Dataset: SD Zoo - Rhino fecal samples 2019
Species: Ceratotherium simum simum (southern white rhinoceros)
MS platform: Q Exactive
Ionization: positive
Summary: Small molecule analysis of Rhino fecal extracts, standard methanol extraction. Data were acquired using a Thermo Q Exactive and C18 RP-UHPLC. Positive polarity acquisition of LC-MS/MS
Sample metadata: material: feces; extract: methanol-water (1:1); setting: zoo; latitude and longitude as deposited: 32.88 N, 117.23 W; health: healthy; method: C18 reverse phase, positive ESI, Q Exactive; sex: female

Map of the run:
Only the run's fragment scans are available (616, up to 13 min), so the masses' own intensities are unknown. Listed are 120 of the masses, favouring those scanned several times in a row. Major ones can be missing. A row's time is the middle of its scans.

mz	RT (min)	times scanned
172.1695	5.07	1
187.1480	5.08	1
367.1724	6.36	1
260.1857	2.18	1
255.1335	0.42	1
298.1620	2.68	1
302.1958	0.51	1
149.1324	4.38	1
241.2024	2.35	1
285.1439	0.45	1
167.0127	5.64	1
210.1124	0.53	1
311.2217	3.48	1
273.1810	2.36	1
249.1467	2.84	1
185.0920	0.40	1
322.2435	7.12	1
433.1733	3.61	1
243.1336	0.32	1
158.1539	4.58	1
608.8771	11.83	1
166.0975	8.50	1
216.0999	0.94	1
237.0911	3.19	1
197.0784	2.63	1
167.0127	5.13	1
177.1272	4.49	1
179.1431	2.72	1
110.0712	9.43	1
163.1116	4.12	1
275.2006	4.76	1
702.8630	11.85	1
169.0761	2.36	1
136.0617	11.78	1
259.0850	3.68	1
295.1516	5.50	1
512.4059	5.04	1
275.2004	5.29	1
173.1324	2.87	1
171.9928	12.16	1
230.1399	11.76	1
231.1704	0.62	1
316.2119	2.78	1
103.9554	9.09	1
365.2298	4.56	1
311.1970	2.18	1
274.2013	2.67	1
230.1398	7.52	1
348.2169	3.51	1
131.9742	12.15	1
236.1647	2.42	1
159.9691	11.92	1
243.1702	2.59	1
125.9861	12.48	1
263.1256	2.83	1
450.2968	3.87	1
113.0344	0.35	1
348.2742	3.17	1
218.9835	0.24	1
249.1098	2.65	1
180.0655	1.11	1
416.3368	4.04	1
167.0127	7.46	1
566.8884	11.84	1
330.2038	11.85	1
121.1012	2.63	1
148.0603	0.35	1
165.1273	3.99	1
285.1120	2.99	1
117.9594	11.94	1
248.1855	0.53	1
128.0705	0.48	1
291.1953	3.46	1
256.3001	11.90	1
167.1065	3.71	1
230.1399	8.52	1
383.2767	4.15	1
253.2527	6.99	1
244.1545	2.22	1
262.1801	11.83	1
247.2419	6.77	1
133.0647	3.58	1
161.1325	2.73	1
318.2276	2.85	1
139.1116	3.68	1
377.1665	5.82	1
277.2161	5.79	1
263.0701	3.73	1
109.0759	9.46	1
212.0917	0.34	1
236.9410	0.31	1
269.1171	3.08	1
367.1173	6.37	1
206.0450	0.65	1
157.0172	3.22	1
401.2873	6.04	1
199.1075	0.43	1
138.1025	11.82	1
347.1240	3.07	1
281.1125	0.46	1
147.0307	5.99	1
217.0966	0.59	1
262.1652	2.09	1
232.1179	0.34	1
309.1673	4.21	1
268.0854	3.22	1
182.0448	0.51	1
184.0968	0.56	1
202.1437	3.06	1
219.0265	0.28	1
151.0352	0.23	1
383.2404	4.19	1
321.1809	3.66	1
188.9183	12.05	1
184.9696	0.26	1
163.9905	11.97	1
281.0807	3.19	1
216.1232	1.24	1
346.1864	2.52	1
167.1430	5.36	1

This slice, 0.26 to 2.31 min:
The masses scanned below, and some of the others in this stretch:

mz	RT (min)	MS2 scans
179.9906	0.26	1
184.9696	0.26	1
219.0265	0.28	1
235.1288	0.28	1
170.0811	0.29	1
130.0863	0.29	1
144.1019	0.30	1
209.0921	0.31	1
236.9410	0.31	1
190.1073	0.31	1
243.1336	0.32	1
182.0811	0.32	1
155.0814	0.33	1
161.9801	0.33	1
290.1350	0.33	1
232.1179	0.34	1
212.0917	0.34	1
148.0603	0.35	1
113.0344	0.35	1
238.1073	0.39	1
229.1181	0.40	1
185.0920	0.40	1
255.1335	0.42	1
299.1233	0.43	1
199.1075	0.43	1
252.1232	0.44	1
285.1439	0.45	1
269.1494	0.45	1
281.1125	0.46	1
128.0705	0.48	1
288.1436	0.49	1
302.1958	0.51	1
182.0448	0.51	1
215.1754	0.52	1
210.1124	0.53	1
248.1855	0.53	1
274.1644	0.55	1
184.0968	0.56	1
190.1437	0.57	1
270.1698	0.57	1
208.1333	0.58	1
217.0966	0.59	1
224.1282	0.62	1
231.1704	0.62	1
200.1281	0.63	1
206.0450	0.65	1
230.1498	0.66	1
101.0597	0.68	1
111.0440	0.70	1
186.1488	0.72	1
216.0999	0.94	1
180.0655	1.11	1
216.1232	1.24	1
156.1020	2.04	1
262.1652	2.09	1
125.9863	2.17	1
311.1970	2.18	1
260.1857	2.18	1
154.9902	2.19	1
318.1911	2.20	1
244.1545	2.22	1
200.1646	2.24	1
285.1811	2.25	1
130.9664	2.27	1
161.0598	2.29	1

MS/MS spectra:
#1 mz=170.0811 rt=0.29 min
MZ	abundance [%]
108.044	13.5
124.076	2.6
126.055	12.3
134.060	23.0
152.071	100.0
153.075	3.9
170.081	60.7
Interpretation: Ion formula C8H12NO3+; adduct and structure open. (p = 1.00). Likely class: Pyridines and derivatives.
Peaks:
- 108.044 C6H6NO+ (loss of C2H6O2)
- 126.055 C6H8NO2+ (loss of C2H4O)
- 134.060 C8H8NO+ (loss of 2 H2O)
- 152.071 C8H10NO2+ (loss of H2O)
- 170.081 C8H12NO3+ (precursor)

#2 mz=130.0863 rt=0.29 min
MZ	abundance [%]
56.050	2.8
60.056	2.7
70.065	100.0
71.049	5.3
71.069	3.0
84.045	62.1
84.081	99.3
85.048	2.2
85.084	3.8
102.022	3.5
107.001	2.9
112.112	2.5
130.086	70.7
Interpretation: Ion formula C6H12NO2+; adduct and structure open. (p = 1.00). Likely class: Carboxylic acids and derivatives.
Peaks:
- 70.065 C4H8N+ (loss of C2H4O2)
- 71.049 C4H7O+ (loss of C2H5NO)
- 84.045 C4H6NO+ (loss of C2H6O)
- 84.081 C5H10N+ (loss of CH2O2)
- 130.086 C6H12NO2+ (precursor)

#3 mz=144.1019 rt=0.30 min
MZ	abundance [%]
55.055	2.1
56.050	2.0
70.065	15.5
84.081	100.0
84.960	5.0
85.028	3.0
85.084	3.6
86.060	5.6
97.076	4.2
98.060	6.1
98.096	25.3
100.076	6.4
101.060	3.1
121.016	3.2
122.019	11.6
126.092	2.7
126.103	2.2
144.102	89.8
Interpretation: Ion formula C7H14NO2+; adduct and structure open. (p = 1.00).
Peaks:
- 70.065 C4H8N+ (loss of C3H6O2)
- 84.081 C5H10N+ (loss of C2H4O2)
- 86.060 C4H8NO+ (loss of C3H6O)
- 98.060 C5H8NO+ (loss of C2H6O)
- 98.096 C6H12N+ (loss of CH2O2)
- 100.076 C5H10NO+ (loss of C2H4O)
- 144.102 C7H14NO2+ (precursor)

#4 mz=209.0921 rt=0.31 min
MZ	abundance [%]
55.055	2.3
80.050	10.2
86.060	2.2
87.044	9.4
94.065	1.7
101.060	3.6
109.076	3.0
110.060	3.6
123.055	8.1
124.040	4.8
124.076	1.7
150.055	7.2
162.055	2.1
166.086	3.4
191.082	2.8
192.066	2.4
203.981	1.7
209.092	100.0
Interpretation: Ion formula C10H13N2O3+; adduct and structure open. (p = 0.99).
Peaks:
- 55.055 C4H7+
- 80.050 C5H6N+
- 86.060 C4H8NO+
- 87.044 C4H7O2+
- 94.065 C6H8N+
- 101.060 C5H9O2+
- 109.076 C6H9N2+
- 110.060 C6H8NO+ (loss of C4H5NO2)
- 123.055 C6H7N2O+ (loss of C4H6O2)
- 124.040 C6H6NO2+ (loss of C4H7NO)
- 124.076 C7H10NO+ (loss of C3H3NO2)
- 150.055 C8H8NO2+ (loss of C2H5NO)
- 162.055 C9H8NO2+ (loss of CH5NO)
- 166.086 C9H12NO2+ (loss of HNCO)
- 191.082 C10H11N2O2+ (loss of H2O)
- 192.066 C10H10NO3+ (loss of NH3)
- 209.092 C10H13N2O3+ (precursor)

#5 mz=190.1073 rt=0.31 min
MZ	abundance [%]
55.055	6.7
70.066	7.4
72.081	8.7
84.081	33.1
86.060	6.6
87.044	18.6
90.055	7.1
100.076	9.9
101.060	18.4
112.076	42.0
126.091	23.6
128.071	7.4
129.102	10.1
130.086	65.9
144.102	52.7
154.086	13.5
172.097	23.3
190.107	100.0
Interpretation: Ion formula C8H16NO4+; adduct and structure open. (p = 1.00). Likely class: Carboxylic acids and derivatives.
Peaks:
- 55.055 C4H7+
- 70.066 C4H8N+
- 72.081 C4H10N+
- 84.081 C5H10N+
- 86.060 C4H8NO+
- 87.044 C4H7O2+
- 90.055 C3H8NO2+
- 100.076 C5H10NO+ (loss of C3H6O3)
- 101.060 C5H9O2+ (loss of C3H7NO2)
- 112.076 C6H10NO+ (loss of C2H6O3)
- 126.091 C7H12NO+ (loss of CH2O2 + H2O)
- 128.071 C6H10NO2+ (loss of C2H6O2)
- 130.086 C6H12NO2+ (loss of C2H4O2)
- 144.102 C7H14NO2+ (loss of CH2O2)
- 154.086 C8H12NO2+ (loss of 2 H2O)
- 172.097 C8H14NO3+ (loss of H2O)
- 190.107 C8H16NO4+ (precursor)

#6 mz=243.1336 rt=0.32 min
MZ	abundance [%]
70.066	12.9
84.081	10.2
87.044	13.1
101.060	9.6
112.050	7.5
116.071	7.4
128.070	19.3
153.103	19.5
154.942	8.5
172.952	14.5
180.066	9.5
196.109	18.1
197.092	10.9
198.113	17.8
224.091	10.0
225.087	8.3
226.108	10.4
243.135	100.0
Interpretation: Ion formula probably C11H19N2O4+. (p = 0.68).
Peaks:
- 70.066 C4H8N+
- 84.081 C5H10N+
- 87.044 C4H7O2+
- 101.060 C5H9O2+
- 116.071 C5H10NO2+
- 128.070 C6H10NO2+
- 153.103 C8H13N2O+ (loss of C3H6O3)
- 180.066 C9H10NO3+
- 197.092 C9H13N2O3+ (loss of C2H6O)
- 198.113 C10H16NO3+ (loss of CH3NO)
- 226.108 C11H16NO4+ (loss of NH3)
- 243.135 C11H19N2O4+ (precursor)

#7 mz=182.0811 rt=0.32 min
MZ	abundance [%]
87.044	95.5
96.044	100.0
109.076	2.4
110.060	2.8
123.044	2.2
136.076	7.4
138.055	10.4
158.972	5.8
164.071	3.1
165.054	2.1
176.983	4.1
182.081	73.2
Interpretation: Ion formula C9H12NO3+; adduct and structure open. (p = 1.00).
Peaks:
- 87.044 C4H7O2+ (loss of C5H5NO)
- 96.044 C5H6NO+ (loss of C4H6O2)
- 136.076 C8H10NO+ (loss of CH2O2)
- 138.055 C7H8NO2+ (loss of C2H4O)
- 182.081 C9H12NO3+ (precursor)

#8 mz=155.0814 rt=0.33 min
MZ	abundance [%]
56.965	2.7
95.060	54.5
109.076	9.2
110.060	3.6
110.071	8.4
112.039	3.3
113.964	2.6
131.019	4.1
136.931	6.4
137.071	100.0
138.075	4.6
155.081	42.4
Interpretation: C7H11N2O2+; most likely C7H10N2O2 as [M+H]+. No structure assigned. (p = 0.97).
Ranked candidates for C7H10N2O2 [M+H]+:
- 3-(1-methylimidazol-4-yl)propanoic acid, Cn1cnc(CCC(=O)O)c1 13%
- not listed 87%
Peaks:
- 95.060 C5H7N2+ (loss of C2H4O2)
- 109.076 C6H9N2+ (loss of CH2O2)
- 137.071 C7H9N2O+ (loss of H2O)
- 155.081 C7H11N2O2+ (precursor)

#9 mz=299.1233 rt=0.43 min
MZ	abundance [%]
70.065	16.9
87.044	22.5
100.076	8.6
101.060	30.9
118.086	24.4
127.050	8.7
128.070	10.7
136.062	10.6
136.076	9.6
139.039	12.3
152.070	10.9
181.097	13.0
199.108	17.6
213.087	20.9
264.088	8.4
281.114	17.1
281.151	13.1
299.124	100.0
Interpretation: Ion formula probably C13H19N2O6+. Another ion of the same compound would help confirm this. (p = 0.84).
Peaks:
- 70.065 C4H8N+
- 87.044 C4H7O2+
- 100.076 C5H10NO+
- 101.060 C5H9O2+
- 118.086 C5H12NO2+
- 127.050 C5H7N2O2+
- 128.070 C6H10NO2+
- 136.076 C8H10NO+
- 139.039 C7H7O3+
- 152.070 C8H10NO2+
- 181.097 C9H13N2O2+
- 199.108 C9H15N2O3+
- 213.087 C9H13N2O4+ (loss of C4H6O2)
- 281.114 C13H17N2O5+ (loss of H2O)
- 299.124 C13H19N2O6+ (precursor)

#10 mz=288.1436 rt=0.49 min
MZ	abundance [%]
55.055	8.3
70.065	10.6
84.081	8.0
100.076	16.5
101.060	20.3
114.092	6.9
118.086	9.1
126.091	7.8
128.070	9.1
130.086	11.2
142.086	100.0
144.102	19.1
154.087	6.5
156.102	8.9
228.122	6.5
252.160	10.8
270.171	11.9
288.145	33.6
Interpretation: C13H22NO6+ fits the precursor's mass; [M+H]+ of C13H21NO6. Structure not assigned.
Peaks:
- 55.055 C4H7+
- 70.065 C4H8N+
- 84.081 C5H10N+
- 100.076 C5H10NO+
- 101.060 C5H9O2+
- 114.092 C6H12NO+
- 118.086 C5H12NO2+
- 126.091 C7H12NO+
- 128.070 C6H10NO2+
- 130.086 C6H12NO2+
- 142.086 C7H12NO2+
- 144.102 C7H14NO2+
- 154.087 C8H12NO2+
- 156.102 C8H14NO2+
- 228.122 C11H18NO4+ (loss of C2H4O2)
- 288.145 C13H22NO6+ (precursor)

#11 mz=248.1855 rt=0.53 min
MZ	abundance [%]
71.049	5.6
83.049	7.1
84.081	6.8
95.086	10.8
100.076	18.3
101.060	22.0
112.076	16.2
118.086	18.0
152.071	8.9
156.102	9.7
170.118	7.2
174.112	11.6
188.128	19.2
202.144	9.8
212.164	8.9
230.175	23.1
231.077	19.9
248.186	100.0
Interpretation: Ion formula C12H26NO4+; adduct and structure open. (p = 0.95).
Peaks:
- 71.049 C4H7O+
- 83.049 C5H7O+
- 84.081 C5H10N+
- 95.086 C7H11+
- 100.076 C5H10NO+
- 101.060 C5H9O2+
- 112.076 C6H10NO+
- 118.086 C5H12NO2+
- 170.118 C9H16NO2+
- 174.112 C8H16NO3+ (loss of C4H10O)
- 188.128 C9H18NO3+ (loss of C3H8O)
- 202.144 C10H20NO3+ (loss of C2H6O)
- 212.164 C12H22NO2+ (loss of 2 H2O)
- 230.175 C12H24NO3+ (loss of H2O)
- 248.186 C12H26NO4+ (precursor)

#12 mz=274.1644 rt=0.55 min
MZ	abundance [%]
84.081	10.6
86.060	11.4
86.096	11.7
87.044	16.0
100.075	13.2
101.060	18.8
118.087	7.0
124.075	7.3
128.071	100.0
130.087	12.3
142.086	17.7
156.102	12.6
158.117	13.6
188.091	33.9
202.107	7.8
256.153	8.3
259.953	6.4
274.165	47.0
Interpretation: Ion formula probably C13H24NO5+. (p = 0.66).
Peaks:
- 84.081 C5H10N+
- 86.060 C4H8NO+
- 86.096 C5H12N+
- 87.044 C4H7O2+
- 100.075 C5H10NO+
- 101.060 C5H9O2+
- 118.087 C5H12NO2+
- 124.075 C7H10NO+
- 128.071 C6H10NO2+
- 130.087 C6H12NO2+
- 142.086 C7H12NO2+
- 156.102 C8H14NO2+
- 158.117 C8H16NO2+
- 188.091 C8H14NO4+ (loss of C5H10O)
- 202.107 C9H16NO4+ (loss of C4H8O)
- 274.165 C13H24NO5+ (precursor)

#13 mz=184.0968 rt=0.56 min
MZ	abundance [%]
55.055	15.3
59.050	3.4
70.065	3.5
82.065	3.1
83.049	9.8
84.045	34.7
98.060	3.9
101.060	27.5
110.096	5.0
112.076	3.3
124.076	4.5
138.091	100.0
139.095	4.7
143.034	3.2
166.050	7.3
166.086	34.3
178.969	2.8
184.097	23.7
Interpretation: Ion formula C9H14NO3+; adduct and structure open. (p = 1.00).
Peaks:
- 55.055 C4H7+
- 83.049 C5H7O+
- 84.045 C4H6NO+
- 101.060 C5H9O2+ (loss of C4H5NO)
- 110.096 C7H12N+ (loss of C2H2O3)
- 124.076 C7H10NO+ (loss of C2H4O2)
- 138.091 C8H12NO+ (loss of CH2O2)
- 166.086 C9H12NO2+ (loss of H2O)
- 184.097 C9H14NO3+ (precursor)

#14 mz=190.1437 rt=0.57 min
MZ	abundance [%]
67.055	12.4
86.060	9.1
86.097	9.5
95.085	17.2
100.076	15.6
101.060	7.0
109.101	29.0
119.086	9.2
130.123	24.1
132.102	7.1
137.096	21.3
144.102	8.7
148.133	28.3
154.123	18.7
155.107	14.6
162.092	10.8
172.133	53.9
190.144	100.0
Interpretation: Ion formula C9H20NO3+; adduct and structure open. (p = 1.00).
Peaks:
- 67.055 C5H7+
- 86.060 C4H8NO+
- 86.097 C5H12N+
- 95.085 C7H11+
- 100.076 C5H10NO+ (loss of C4H10O2)
- 101.060 C5H9O2+ (loss of C4H11NO)
- 109.101 C8H13+
- 119.086 C9H11+
- 130.123 C7H16NO+ (loss of C2H4O2)
- 132.102 C6H14NO2+ (loss of C3H6O)
- 137.096 C9H13O+ (loss of 2 H2O + NH3)
- 144.102 C7H14NO2+ (loss of C2H6O)
- 148.133 C7H18NO2+ (loss of C2H2O)
- 154.123 C9H16NO+ (loss of 2 H2O)
- 155.107 C9H15O2+ (loss of H2O + NH3)
- 172.133 C9H18NO2+ (loss of H2O)
- 190.144 C9H20NO3+ (precursor)

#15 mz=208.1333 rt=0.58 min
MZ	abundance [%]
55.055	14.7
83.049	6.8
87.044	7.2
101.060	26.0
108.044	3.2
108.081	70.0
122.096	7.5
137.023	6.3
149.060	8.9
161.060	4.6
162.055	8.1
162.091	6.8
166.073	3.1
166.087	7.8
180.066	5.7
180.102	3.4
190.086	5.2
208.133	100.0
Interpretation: Ion formula C12H18NO2+; adduct and structure open. (p = 1.00).
Peaks:
- 55.055 C4H7+
- 83.049 C5H7O+
- 87.044 C4H7O2+
- 101.060 C5H9O2+
- 108.044 C6H6NO+
- 108.081 C7H10N+
- 122.096 C8H12N+ (loss of C4H6O2)
- 149.060 C9H9O2+ (loss of C3H9N)
- 162.091 C10H12NO+ (loss of C2H6O)
- 166.087 C9H12NO2+ (loss of C3H6)
- 180.102 C10H14NO2+ (loss of C2H4)
- 208.133 C12H18NO2+ (precursor)

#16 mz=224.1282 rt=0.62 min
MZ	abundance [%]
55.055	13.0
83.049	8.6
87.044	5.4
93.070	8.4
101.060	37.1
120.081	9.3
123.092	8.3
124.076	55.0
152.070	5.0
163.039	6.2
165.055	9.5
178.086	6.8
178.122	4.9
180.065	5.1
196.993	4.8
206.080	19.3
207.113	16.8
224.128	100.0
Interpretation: Ion formula C12H18NO3+; adduct and structure open. (p = 0.95).
Peaks:
- 55.055 C4H7+
- 83.049 C5H7O+
- 87.044 C4H7O2+
- 93.070 C7H9+
- 101.060 C5H9O2+
- 120.081 C8H10N+
- 124.076 C7H10NO+
- 152.070 C8H10NO2+ (loss of C4H8O)
- 165.055 C9H9O3+ (loss of C3H9N)
- 178.086 C10H12NO2+ (loss of C2H6O)
- 178.122 C11H16NO+ (loss of CH2O2)
- 180.065 C9H10NO3+ (loss of C3H8)
- 224.128 C12H18NO3+ (precursor)

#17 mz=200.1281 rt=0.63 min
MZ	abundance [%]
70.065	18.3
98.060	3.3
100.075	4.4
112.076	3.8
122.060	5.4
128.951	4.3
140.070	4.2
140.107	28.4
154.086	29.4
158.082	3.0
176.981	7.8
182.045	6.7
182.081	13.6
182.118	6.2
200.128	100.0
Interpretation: Ion formula C10H18NO3+; adduct and structure open. (p = 1.00).
Peaks:
- 70.065 C4H8N+
- 98.060 C5H8NO+
- 100.075 C5H10NO+
- 112.076 C6H10NO+ (loss of C4H8O2)
- 122.060 C7H8NO+
- 140.070 C7H10NO2+ (loss of C3H8O)
- 140.107 C8H14NO+ (loss of C2H4O2)
- 154.086 C8H12NO2+ (loss of C2H6O)
- 158.082 C7H12NO3+ (loss of C3H6)
- 182.118 C10H16NO2+ (loss of H2O)
- 200.128 C10H18NO3+ (precursor)

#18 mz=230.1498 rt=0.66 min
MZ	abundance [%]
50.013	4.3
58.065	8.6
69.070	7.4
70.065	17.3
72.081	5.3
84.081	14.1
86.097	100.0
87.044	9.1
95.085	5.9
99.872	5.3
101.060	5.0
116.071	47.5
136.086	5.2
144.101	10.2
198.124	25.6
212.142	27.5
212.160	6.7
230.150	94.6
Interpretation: Ion formula C10H20N3O3+; adduct and structure open. (p = 0.99).
Peaks:
- 58.065 C3H8N+
- 69.070 C5H9+
- 70.065 C4H8N+
- 72.081 C4H10N+
- 84.081 C5H10N+
- 86.097 C5H12N+
- 87.044 C4H7O2+
- 95.085 C7H11+
- 101.060 C5H9O2+
- 116.071 C5H10NO2+
- 136.086 C7H10N3+
- 144.101 C7H14NO2+ (loss of C3H6N2O)
- 198.124 C9H16N3O2+ (loss of CH4O)
- 230.150 C10H20N3O3+ (precursor)

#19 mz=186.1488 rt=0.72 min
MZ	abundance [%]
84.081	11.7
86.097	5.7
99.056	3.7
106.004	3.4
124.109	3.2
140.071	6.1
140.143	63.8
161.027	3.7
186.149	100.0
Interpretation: C10H20NO2+; most likely C10H19NO2 as [M+H]+. No structure assigned. (p = 0.95). Likely class: Carboxylic acids and derivatives.
Peaks:
- 84.081 C5H10N+
- 86.097 C5H12N+
- 140.143 C9H18N+ (loss of CH2O2)
- 186.149 C10H20NO2+ (precursor)

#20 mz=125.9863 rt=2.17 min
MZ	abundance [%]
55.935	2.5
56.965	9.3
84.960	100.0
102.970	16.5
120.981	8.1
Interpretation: Reads as calcium adduct ion (CaC3H4NO2+). (p = 0.65)

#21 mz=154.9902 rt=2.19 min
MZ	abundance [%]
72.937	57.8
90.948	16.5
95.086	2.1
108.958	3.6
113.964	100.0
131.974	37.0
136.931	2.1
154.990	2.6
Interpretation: Likely inorganic or metal-containing ion. (p = 0.80)

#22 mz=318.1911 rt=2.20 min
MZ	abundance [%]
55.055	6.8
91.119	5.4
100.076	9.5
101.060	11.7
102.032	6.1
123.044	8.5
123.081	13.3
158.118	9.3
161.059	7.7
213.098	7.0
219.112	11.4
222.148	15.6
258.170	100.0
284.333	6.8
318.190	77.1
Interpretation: Ion formula probably C15H28NO6+. (p = 0.79).
Peaks:
- 55.055 C4H7+
- 100.076 C5H10NO+
- 101.060 C5H9O2+
- 123.044 C7H7O2+
- 123.081 C8H11O+
- 158.118 C8H16NO2+
- 161.059 C10H9O2+
- 222.148 C13H20NO2+
- 258.170 C13H24NO4+ (loss of C2H4O2)
- 318.190 C15H28NO6+ (precursor)

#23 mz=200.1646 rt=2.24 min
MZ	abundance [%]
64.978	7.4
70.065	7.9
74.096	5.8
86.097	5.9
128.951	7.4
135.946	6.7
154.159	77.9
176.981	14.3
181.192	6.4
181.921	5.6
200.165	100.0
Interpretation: C11H22NO2+; most likely C11H21NO2 as [M+H]+. No structure assigned. This scan alone may not settle the call. (p = 0.80).
Peaks:
- 70.065 C4H8N+
- 74.096 C4H12N+
- 86.097 C5H12N+
- 154.159 C10H20N+ (loss of CH2O2)
- 200.165 C11H22NO2+ (precursor)

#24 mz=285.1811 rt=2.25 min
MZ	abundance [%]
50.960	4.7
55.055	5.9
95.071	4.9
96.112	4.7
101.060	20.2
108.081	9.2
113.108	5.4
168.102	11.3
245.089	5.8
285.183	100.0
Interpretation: Small ions: 168.102 C9H14NO2+, 113.108 C6H13N2+, 108.081 C7H10N+, 101.060 C5H9O2+, 55.055 C4H7+. Formula candidates: C14H25N2O4+ 0.47. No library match.

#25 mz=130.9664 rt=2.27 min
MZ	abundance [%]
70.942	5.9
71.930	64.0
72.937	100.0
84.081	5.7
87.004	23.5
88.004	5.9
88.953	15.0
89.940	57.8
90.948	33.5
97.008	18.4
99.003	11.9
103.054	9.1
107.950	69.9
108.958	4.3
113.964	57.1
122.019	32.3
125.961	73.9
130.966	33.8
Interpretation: Reads as iron adduct ion (FeC2H5NO2+). (p = 0.97)

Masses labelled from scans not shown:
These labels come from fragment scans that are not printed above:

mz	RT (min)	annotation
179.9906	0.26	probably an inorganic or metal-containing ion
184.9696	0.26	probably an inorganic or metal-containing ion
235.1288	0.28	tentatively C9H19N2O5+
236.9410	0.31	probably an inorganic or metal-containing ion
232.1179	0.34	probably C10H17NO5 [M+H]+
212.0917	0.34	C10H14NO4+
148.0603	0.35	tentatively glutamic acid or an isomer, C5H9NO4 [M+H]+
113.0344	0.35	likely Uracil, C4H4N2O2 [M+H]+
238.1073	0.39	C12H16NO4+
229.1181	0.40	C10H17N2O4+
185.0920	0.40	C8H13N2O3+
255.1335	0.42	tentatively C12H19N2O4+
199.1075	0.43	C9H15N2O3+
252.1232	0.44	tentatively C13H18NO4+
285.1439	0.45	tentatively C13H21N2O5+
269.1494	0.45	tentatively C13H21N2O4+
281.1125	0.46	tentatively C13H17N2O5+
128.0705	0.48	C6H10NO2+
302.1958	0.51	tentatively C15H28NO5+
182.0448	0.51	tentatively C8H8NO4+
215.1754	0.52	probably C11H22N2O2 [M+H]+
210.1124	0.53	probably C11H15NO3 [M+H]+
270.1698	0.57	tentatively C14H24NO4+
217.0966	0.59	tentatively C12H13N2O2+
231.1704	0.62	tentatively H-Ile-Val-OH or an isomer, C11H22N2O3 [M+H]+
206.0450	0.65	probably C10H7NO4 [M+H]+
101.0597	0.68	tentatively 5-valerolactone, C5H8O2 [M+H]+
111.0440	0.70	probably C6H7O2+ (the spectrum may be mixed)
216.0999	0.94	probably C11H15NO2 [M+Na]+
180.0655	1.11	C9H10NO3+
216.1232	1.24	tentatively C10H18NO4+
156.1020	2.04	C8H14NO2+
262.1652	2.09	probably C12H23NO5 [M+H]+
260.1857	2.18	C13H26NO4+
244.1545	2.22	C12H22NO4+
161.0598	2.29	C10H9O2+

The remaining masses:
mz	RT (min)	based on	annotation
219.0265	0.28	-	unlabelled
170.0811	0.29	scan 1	C8H12NO3+
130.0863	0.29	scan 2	C6H12NO2+
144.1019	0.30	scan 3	C7H14NO2+
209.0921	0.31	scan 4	C10H13N2O3+
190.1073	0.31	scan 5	C8H16NO4+
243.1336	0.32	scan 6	tentatively C11H19N2O4+
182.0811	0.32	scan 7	C9H12NO3+
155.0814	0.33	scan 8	probably C7H10N2O2 [M+H]+
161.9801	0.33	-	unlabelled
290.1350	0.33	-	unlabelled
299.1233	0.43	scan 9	tentatively C13H19N2O6+
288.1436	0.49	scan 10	probably C13H21NO6 [M+H]+
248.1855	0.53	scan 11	C12H26NO4+
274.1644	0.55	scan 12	tentatively C13H24NO5+
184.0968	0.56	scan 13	C9H14NO3+
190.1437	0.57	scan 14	C9H20NO3+
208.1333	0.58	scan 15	C12H18NO2+
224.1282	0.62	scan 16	C12H18NO3+
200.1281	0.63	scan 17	C10H18NO3+
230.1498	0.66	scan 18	C10H20N3O3+
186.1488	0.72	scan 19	probably C10H19NO2 [M+H]+
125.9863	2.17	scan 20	probably a calcium adduct ion
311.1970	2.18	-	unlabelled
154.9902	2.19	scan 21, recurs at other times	probably an inorganic or metal-containing ion (perhaps background, or a peak's tail)
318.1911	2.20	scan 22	tentatively C15H28NO6+
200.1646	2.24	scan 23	probably C11H21NO2 [M+H]+
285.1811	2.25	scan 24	unlabelled
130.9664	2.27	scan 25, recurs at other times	probably an iron adduct ion (perhaps background, or a peak's tail)